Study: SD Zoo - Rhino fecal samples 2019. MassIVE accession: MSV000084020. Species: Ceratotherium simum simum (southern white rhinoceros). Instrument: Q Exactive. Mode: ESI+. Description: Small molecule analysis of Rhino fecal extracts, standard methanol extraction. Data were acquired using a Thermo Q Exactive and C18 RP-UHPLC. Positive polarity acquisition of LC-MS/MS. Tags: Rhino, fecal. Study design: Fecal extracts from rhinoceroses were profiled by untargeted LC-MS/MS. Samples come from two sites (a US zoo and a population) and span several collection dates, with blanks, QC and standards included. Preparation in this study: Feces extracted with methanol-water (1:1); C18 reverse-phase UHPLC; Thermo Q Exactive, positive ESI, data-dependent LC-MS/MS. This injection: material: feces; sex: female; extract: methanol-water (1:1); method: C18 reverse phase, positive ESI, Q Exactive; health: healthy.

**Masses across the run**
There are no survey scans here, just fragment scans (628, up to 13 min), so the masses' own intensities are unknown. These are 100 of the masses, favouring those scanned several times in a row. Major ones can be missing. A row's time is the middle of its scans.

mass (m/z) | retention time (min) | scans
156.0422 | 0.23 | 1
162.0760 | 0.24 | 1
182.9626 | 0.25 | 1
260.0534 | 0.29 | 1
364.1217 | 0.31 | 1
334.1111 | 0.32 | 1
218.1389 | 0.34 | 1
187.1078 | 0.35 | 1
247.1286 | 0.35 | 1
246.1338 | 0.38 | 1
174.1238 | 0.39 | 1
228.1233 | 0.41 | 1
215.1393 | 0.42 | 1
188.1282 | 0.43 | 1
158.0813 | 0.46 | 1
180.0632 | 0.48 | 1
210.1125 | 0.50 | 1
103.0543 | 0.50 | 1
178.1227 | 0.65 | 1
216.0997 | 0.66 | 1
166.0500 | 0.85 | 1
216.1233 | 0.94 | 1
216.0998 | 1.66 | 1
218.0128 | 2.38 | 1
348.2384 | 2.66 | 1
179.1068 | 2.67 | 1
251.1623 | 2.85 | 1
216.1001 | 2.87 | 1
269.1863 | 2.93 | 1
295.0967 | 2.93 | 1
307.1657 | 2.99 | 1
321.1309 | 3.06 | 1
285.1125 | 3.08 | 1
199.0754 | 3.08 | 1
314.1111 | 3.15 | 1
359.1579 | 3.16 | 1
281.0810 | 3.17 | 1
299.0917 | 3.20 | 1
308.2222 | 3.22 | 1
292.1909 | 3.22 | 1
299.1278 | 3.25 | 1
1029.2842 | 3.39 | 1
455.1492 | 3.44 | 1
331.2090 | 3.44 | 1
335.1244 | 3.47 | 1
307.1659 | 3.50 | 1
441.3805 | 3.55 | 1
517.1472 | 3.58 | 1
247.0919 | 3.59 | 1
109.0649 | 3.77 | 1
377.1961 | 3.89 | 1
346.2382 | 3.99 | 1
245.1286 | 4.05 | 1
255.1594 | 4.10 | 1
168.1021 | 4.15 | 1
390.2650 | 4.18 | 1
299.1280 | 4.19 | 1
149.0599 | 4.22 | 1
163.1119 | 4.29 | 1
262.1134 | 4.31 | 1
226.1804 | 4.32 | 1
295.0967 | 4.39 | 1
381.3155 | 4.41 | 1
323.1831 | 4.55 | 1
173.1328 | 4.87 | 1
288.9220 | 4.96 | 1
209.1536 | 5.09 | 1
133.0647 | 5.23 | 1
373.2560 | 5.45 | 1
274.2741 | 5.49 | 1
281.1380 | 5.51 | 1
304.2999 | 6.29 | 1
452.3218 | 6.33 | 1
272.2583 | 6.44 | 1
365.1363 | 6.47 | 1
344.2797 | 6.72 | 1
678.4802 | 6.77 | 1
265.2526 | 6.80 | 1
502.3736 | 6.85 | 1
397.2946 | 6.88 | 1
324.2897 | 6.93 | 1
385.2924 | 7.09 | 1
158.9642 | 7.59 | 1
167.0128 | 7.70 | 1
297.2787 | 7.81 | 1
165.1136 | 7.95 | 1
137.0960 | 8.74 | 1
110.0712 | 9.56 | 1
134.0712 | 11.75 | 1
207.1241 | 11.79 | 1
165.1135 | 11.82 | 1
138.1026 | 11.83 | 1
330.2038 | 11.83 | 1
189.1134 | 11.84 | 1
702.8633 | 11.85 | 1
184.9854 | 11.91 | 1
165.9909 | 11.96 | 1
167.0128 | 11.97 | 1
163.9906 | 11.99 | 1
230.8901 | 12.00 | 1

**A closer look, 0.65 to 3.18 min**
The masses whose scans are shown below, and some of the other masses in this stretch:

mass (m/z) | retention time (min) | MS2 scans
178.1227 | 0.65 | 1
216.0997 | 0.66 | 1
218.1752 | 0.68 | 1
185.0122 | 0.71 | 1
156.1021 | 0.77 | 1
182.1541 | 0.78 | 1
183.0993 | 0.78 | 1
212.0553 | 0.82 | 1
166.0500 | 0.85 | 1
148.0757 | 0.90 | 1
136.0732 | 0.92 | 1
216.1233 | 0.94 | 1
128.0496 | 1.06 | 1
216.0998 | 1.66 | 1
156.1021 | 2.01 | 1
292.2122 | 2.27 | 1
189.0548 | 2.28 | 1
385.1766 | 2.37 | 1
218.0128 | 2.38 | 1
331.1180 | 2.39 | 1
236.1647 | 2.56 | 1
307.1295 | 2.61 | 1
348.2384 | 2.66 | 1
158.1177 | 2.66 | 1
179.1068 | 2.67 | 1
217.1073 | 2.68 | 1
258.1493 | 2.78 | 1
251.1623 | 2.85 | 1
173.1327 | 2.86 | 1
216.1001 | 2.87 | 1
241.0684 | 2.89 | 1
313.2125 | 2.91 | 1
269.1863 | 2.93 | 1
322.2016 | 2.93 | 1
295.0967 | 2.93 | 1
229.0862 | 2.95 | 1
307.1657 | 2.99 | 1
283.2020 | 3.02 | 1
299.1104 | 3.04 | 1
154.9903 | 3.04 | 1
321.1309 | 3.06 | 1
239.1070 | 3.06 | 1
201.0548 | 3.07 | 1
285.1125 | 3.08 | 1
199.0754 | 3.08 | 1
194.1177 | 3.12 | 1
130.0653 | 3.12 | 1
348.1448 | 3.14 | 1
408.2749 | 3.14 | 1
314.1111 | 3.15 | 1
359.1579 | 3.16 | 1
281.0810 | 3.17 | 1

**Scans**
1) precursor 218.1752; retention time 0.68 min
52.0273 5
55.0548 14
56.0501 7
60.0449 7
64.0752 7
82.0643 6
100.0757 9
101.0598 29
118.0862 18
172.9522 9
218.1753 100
Likely formula C11H23NO3 ([M+H]+, ion C11H24NO3+).
Peak formulas, by exact mass: 55.0548 = C4H7+ loss of C7H17NO3 | 56.0501 = C3H6N+ loss of C8H18O3 | 60.0449 = C2H6NO+ loss of C9H18O2 | 82.0643 = C5H8N+ | 100.0757 = C5H10NO+ loss of C6H14O2 | 101.0598 = C5H9O2+ loss of C6H15NO | 118.0862 = C5H12NO2+ loss of C6H12O | 218.1753 = precursor

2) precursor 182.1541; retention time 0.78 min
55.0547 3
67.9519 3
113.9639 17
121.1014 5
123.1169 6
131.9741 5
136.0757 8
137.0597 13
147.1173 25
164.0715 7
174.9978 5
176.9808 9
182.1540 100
The ion is C11H20NO+.

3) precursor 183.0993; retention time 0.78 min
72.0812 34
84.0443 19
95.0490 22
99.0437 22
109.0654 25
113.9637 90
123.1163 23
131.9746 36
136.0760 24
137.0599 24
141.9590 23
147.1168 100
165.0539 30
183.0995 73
Fragments with one fitting formula: 137.0599 C8H9O2+, 136.0760 C8H10NO+, 109.0654 C7H9O+, 99.0437 C5H7O2+, 72.0812 C4H10N+. Possible markers: 136.0760 (tyrosine immonium). No confident formula. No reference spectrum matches.

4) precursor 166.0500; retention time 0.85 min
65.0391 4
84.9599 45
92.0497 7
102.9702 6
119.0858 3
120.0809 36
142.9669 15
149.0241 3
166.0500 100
The ion is C8H8NO3+. Possibly formed in the source.

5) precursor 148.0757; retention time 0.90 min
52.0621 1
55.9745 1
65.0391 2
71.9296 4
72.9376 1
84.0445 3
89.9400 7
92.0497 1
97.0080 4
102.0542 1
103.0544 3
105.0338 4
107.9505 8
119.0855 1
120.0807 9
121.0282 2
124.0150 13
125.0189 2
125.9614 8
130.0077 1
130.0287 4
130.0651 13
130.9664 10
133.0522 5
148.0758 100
Likely formula C9H9NO ([M+H]+, ion C9H10NO+).

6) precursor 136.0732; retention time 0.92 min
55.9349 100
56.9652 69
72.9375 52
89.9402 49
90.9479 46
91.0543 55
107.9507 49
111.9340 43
Likely inorganic or metal-containing ion.

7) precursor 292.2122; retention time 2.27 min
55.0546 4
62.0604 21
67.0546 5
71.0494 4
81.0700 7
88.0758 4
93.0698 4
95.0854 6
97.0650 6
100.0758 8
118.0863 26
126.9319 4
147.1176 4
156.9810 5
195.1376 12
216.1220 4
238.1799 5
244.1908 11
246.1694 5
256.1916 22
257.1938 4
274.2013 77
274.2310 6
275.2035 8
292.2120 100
Formula C14H29NO5 ([M+H]+), rings plus double bonds: 1. No structure assigned.
Peak formulas, by exact mass: 55.0546 = C4H7+ | 62.0604 = C2H8NO+ | 67.0546 = C5H7+ | 71.0494 = C4H7O+ | 81.0700 = C6H9+ | 88.0758 = C4H10NO+ | 93.0698 = C7H9+ | 95.0854 = C7H11+ | 97.0650 = C6H9O+ | 100.0758 = C5H10NO+ loss of C9H20O4 | 118.0863 = C5H12NO2+ loss of C9H18O3 | 147.1176 = C11H15+ | 195.1376 = C12H19O2+ | 238.1799 = C14H24NO2+ loss of 3 H2O | 244.1908 = C13H26NO3+ loss of CH4O2 | 246.1694 = C12H24NO4+ loss of C2H6O | 256.1916 = C14H26NO3+ loss of 2 H2O | 274.2013 = C14H28NO4+ loss of H2O | 292.2120 = precursor

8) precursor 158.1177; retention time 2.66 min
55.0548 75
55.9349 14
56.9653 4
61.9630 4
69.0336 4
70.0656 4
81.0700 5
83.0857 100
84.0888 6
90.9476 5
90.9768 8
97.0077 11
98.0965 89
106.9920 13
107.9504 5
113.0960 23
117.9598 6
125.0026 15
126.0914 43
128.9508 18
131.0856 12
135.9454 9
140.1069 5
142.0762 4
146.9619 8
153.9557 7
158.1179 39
Likely formula C8H15NO2 ([M+H]+, ion C8H16NO2+).
Peak formulas, by exact mass: 55.0548 = C4H7+ loss of C4H9NO2 | 69.0336 = C4H5O+ loss of C4H11NO | 70.0656 = C4H8N+ loss of C4H8O2 | 81.0700 = C6H9+ loss of C2H7NO2 | 83.0857 = C6H11+ loss of C2H5NO2 | 98.0965 = C6H12N+ loss of C2H4O2 | 113.0960 = C7H13O+ loss of CH3NO | 126.0914 = C7H12NO+ loss of CH4O | 140.1069 = C8H14NO+ loss of H2O | 158.1179 = precursor

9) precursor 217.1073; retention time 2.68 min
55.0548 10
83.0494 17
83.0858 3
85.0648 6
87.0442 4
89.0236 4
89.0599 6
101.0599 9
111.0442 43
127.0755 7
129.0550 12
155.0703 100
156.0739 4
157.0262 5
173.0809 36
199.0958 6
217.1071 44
The ion is C10H17O5+.
Peak formulas, by exact mass: 55.0548 = C4H7+ loss of C6H10O5 | 83.0494 = C5H7O+ loss of C5H10O4 | 85.0648 = C5H9O+ loss of C5H8O4 | 89.0599 = C4H9O2+ loss of C6H8O3 | 101.0599 = C5H9O2+ loss of C5H8O3 | 111.0442 = C6H7O2+ loss of C4H10O3 | 127.0755 = C7H11O2+ loss of C3H6O3 | 129.0550 = C6H9O3+ loss of C4H8O2 | 155.0703 = C8H11O3+ loss of C2H6O2 | 173.0809 = C8H13O4+ loss of C2H4O | 199.0958 = C10H15O4+ loss of H2O | 217.1071 = precursor

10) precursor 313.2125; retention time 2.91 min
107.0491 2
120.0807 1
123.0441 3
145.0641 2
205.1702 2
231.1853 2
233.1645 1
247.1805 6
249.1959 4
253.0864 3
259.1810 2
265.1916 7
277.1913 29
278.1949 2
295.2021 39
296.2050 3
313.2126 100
Likely formula C16H28N2O4 ([M+H]+, ion C16H29N2O4+).
Possible structures for C16H28N2O4 [M+H]+ (probability): CCCCCCCCc1cn2c(n1)C(O)C(O)C(O)C2CO: 18% | 3-[3,5,6-tris(3-hydroxypropyl)pyrazin-2-yl]propan-1-ol, OCCCc1nc(CCCO)c(CCCO)nc1CCCO: 8% | 3-[3,5,6-tris(3-hydroxypropyl)pyridazin-4-yl]propan-1-ol, OCCCc1nnc(CCCO)c(CCCO)c1CCCO: 4% | none of these: 70%
Peak formulas, by exact mass: 107.0491 = C7H7O+ | 123.0441 = C7H7O2+ loss of C9H22N2O2 | 145.0641 = C10H9O+ | 205.1702 = C13H21N2+ loss of C3H8O4 | 231.1853 = C15H23N2+ | 247.1805 = C15H23N2O+ | 249.1959 = C15H25N2O+ loss of CH2O2 + H2O | 259.1810 = C16H23N2O+ loss of 3 H2O | 265.1916 = C15H25N2O2+ loss of CH4O2 | 277.1913 = C16H25N2O2+ loss of 2 H2O | 295.2021 = C16H27N2O3+ loss of H2O | 313.2126 = precursor

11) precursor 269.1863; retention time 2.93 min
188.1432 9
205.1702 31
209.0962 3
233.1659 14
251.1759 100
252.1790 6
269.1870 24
The ion is C14H25N2O3+.
Peak formulas, by exact mass: 188.1432 = C13H18N+ | 205.1702 = C13H21N2+ loss of CH2O2 + H2O | 233.1659 = C14H21N2O+ loss of 2 H2O | 251.1759 = C14H23N2O2+ loss of H2O | 269.1870 = precursor

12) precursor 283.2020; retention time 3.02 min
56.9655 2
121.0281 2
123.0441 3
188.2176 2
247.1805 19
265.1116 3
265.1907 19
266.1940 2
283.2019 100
Best ion formula, uncertain: C15H27N2O3+.
Peak formulas, by exact mass: 121.0281 = C7H5O2+ | 123.0441 = C7H7O2+ loss of C8H20N2O | 247.1805 = C15H23N2O+ loss of 2 H2O | 265.1907 = C15H25N2O2+ loss of H2O | 283.2019 = precursor

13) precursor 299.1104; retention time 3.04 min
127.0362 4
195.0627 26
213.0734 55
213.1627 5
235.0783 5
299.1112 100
[M+Na]+ of C12H20O7, probably 3R-[3R-(3R-Hydroxybutyryloxy)-butyryloxy)buteric acid, CC(O)CC(=O)OC(C)CC(=O)OC(C)CC(=O)O.
Possible structures for C12H20O7 [M+Na]+ (probability): 3R-[3R-(3R-Hydroxybutyryloxy)-butyryloxy)buteric acid, CC(O)CC(=O)OC(C)CC(=O)OC(C)CC(=O)O: 71% | none of these: 29%
Peak formulas, by exact mass: 127.0362 = C4H8NaO3+ loss of C8H12O4 | 195.0627 = C8H12NaO4+ loss of C4H8O3 | 213.0734 = C8H14NaO5+ loss of C4H6O2 | 235.0783 = C7H16NaO7+ loss of C5H4 | 299.1112 = precursor

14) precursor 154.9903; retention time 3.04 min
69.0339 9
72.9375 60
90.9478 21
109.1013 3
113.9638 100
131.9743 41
Likely inorganic or metal-containing ion.

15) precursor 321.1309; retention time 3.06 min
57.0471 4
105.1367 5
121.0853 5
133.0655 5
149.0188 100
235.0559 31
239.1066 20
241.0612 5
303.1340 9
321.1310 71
Best ion formula, uncertain: C15H22NaO6+. Another ion of the same compound would help confirm this.

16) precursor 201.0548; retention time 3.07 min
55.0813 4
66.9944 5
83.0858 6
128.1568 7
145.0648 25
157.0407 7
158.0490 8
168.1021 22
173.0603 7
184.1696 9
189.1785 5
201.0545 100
Best ion formula, uncertain: C12H9O3+.

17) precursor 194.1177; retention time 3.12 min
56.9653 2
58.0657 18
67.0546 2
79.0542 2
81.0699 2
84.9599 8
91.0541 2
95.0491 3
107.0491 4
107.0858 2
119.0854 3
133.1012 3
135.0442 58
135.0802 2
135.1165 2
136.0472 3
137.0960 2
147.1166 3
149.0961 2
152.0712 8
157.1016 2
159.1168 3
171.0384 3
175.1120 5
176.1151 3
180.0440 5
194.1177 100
Likely formula C11H15NO2 ([M+H]+, ion C11H16NO2+).
Peak formulas, by exact mass: 58.0657 = C3H8N+ loss of C8H8O2 | 91.0541 = C7H7+ loss of C4H9NO2 | 95.0491 = C6H7O+ loss of C5H9NO | 107.0491 = C7H7O+ loss of C4H9NO | 119.0854 = C9H11+ loss of C2H5NO2 | 133.1012 = C10H13+ loss of CH3NO2 | 135.0442 = C8H7O2+ loss of C3H9N | 152.0712 = C8H10NO2+ loss of C3H6 | 194.1177 = precursor

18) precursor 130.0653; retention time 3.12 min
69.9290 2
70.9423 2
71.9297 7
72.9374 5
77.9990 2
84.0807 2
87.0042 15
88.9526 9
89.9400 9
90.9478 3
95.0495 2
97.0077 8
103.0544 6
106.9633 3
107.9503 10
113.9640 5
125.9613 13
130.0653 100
Best ion formula, uncertain: C9H8N+.

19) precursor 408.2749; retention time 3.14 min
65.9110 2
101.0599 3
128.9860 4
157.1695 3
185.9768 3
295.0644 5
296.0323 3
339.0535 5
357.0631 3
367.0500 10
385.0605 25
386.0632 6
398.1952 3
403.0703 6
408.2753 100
Best ion formula, uncertain: C23H38NO5+. A better scan would help confirm this.

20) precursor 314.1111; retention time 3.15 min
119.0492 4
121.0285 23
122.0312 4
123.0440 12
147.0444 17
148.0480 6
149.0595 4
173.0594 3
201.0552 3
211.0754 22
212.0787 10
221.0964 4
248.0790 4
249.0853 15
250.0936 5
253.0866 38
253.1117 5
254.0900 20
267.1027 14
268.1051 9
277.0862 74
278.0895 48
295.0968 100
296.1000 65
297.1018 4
Neutral losses: H2O to 296.1000, 2 H2O to 278.0895, C2H4O2 to 254.0900. Fragments with one fitting formula: 123.0440 C7H7O2+. No confident formula. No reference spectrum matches.

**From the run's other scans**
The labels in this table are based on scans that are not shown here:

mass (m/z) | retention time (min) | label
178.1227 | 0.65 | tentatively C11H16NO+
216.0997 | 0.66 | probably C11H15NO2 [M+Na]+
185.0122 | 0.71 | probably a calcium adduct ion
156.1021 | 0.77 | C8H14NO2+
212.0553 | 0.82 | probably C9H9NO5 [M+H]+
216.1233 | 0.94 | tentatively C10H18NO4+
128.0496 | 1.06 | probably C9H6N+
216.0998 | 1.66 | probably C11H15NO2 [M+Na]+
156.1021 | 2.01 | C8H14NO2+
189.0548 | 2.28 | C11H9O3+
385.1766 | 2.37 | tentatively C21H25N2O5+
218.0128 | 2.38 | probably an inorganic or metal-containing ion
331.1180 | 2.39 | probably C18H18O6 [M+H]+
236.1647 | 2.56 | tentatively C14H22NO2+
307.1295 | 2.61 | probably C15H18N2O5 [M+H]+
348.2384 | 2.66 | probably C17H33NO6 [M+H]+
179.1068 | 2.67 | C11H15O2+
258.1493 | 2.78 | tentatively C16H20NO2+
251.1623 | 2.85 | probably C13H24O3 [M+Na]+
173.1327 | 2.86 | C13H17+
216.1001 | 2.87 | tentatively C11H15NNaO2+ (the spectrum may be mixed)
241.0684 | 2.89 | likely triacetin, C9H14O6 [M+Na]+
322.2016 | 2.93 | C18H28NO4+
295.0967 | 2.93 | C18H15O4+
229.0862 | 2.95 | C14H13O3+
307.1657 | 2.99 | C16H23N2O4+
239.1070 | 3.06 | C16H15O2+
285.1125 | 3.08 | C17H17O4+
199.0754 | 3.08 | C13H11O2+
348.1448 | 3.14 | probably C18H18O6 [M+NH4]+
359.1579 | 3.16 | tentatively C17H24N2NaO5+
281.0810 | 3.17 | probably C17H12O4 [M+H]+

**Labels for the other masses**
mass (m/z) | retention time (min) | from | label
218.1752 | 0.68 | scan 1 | probably C11H23NO3 [M+H]+
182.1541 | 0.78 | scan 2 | probably C11H20NO+
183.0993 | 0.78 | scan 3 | unknown
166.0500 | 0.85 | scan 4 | probably C8H8NO3+
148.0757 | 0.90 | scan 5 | probably C9H9NO [M+H]+
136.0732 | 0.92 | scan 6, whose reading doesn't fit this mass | unknown
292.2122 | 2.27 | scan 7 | probably C14H29NO5 [M+H]+
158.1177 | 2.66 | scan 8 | probably C8H15NO2 [M+H]+
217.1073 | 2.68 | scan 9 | C10H17O5+
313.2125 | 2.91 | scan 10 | probably C16H28N2O4 [M+H]+
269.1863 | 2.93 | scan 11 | C14H25N2O3+
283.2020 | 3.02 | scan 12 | tentatively C15H27N2O3+
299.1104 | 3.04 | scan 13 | likely 3R-[3R-(3R-Hydroxybutyryloxy)-butyryloxy)buteric acid, C12H20O7 [M+Na]+
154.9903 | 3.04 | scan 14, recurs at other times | probably an inorganic or metal-containing ion (perhaps background, or a peak's tail)
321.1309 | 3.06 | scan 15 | tentatively C15H22NaO6+
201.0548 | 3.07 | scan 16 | tentatively C12H9O3+
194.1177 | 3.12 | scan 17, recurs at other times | probably C11H15NO2 [M+H]+ (perhaps background, or a peak's tail)
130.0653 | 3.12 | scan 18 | tentatively C9H8N+
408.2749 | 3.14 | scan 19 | tentatively C23H38NO5+
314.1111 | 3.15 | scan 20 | unknown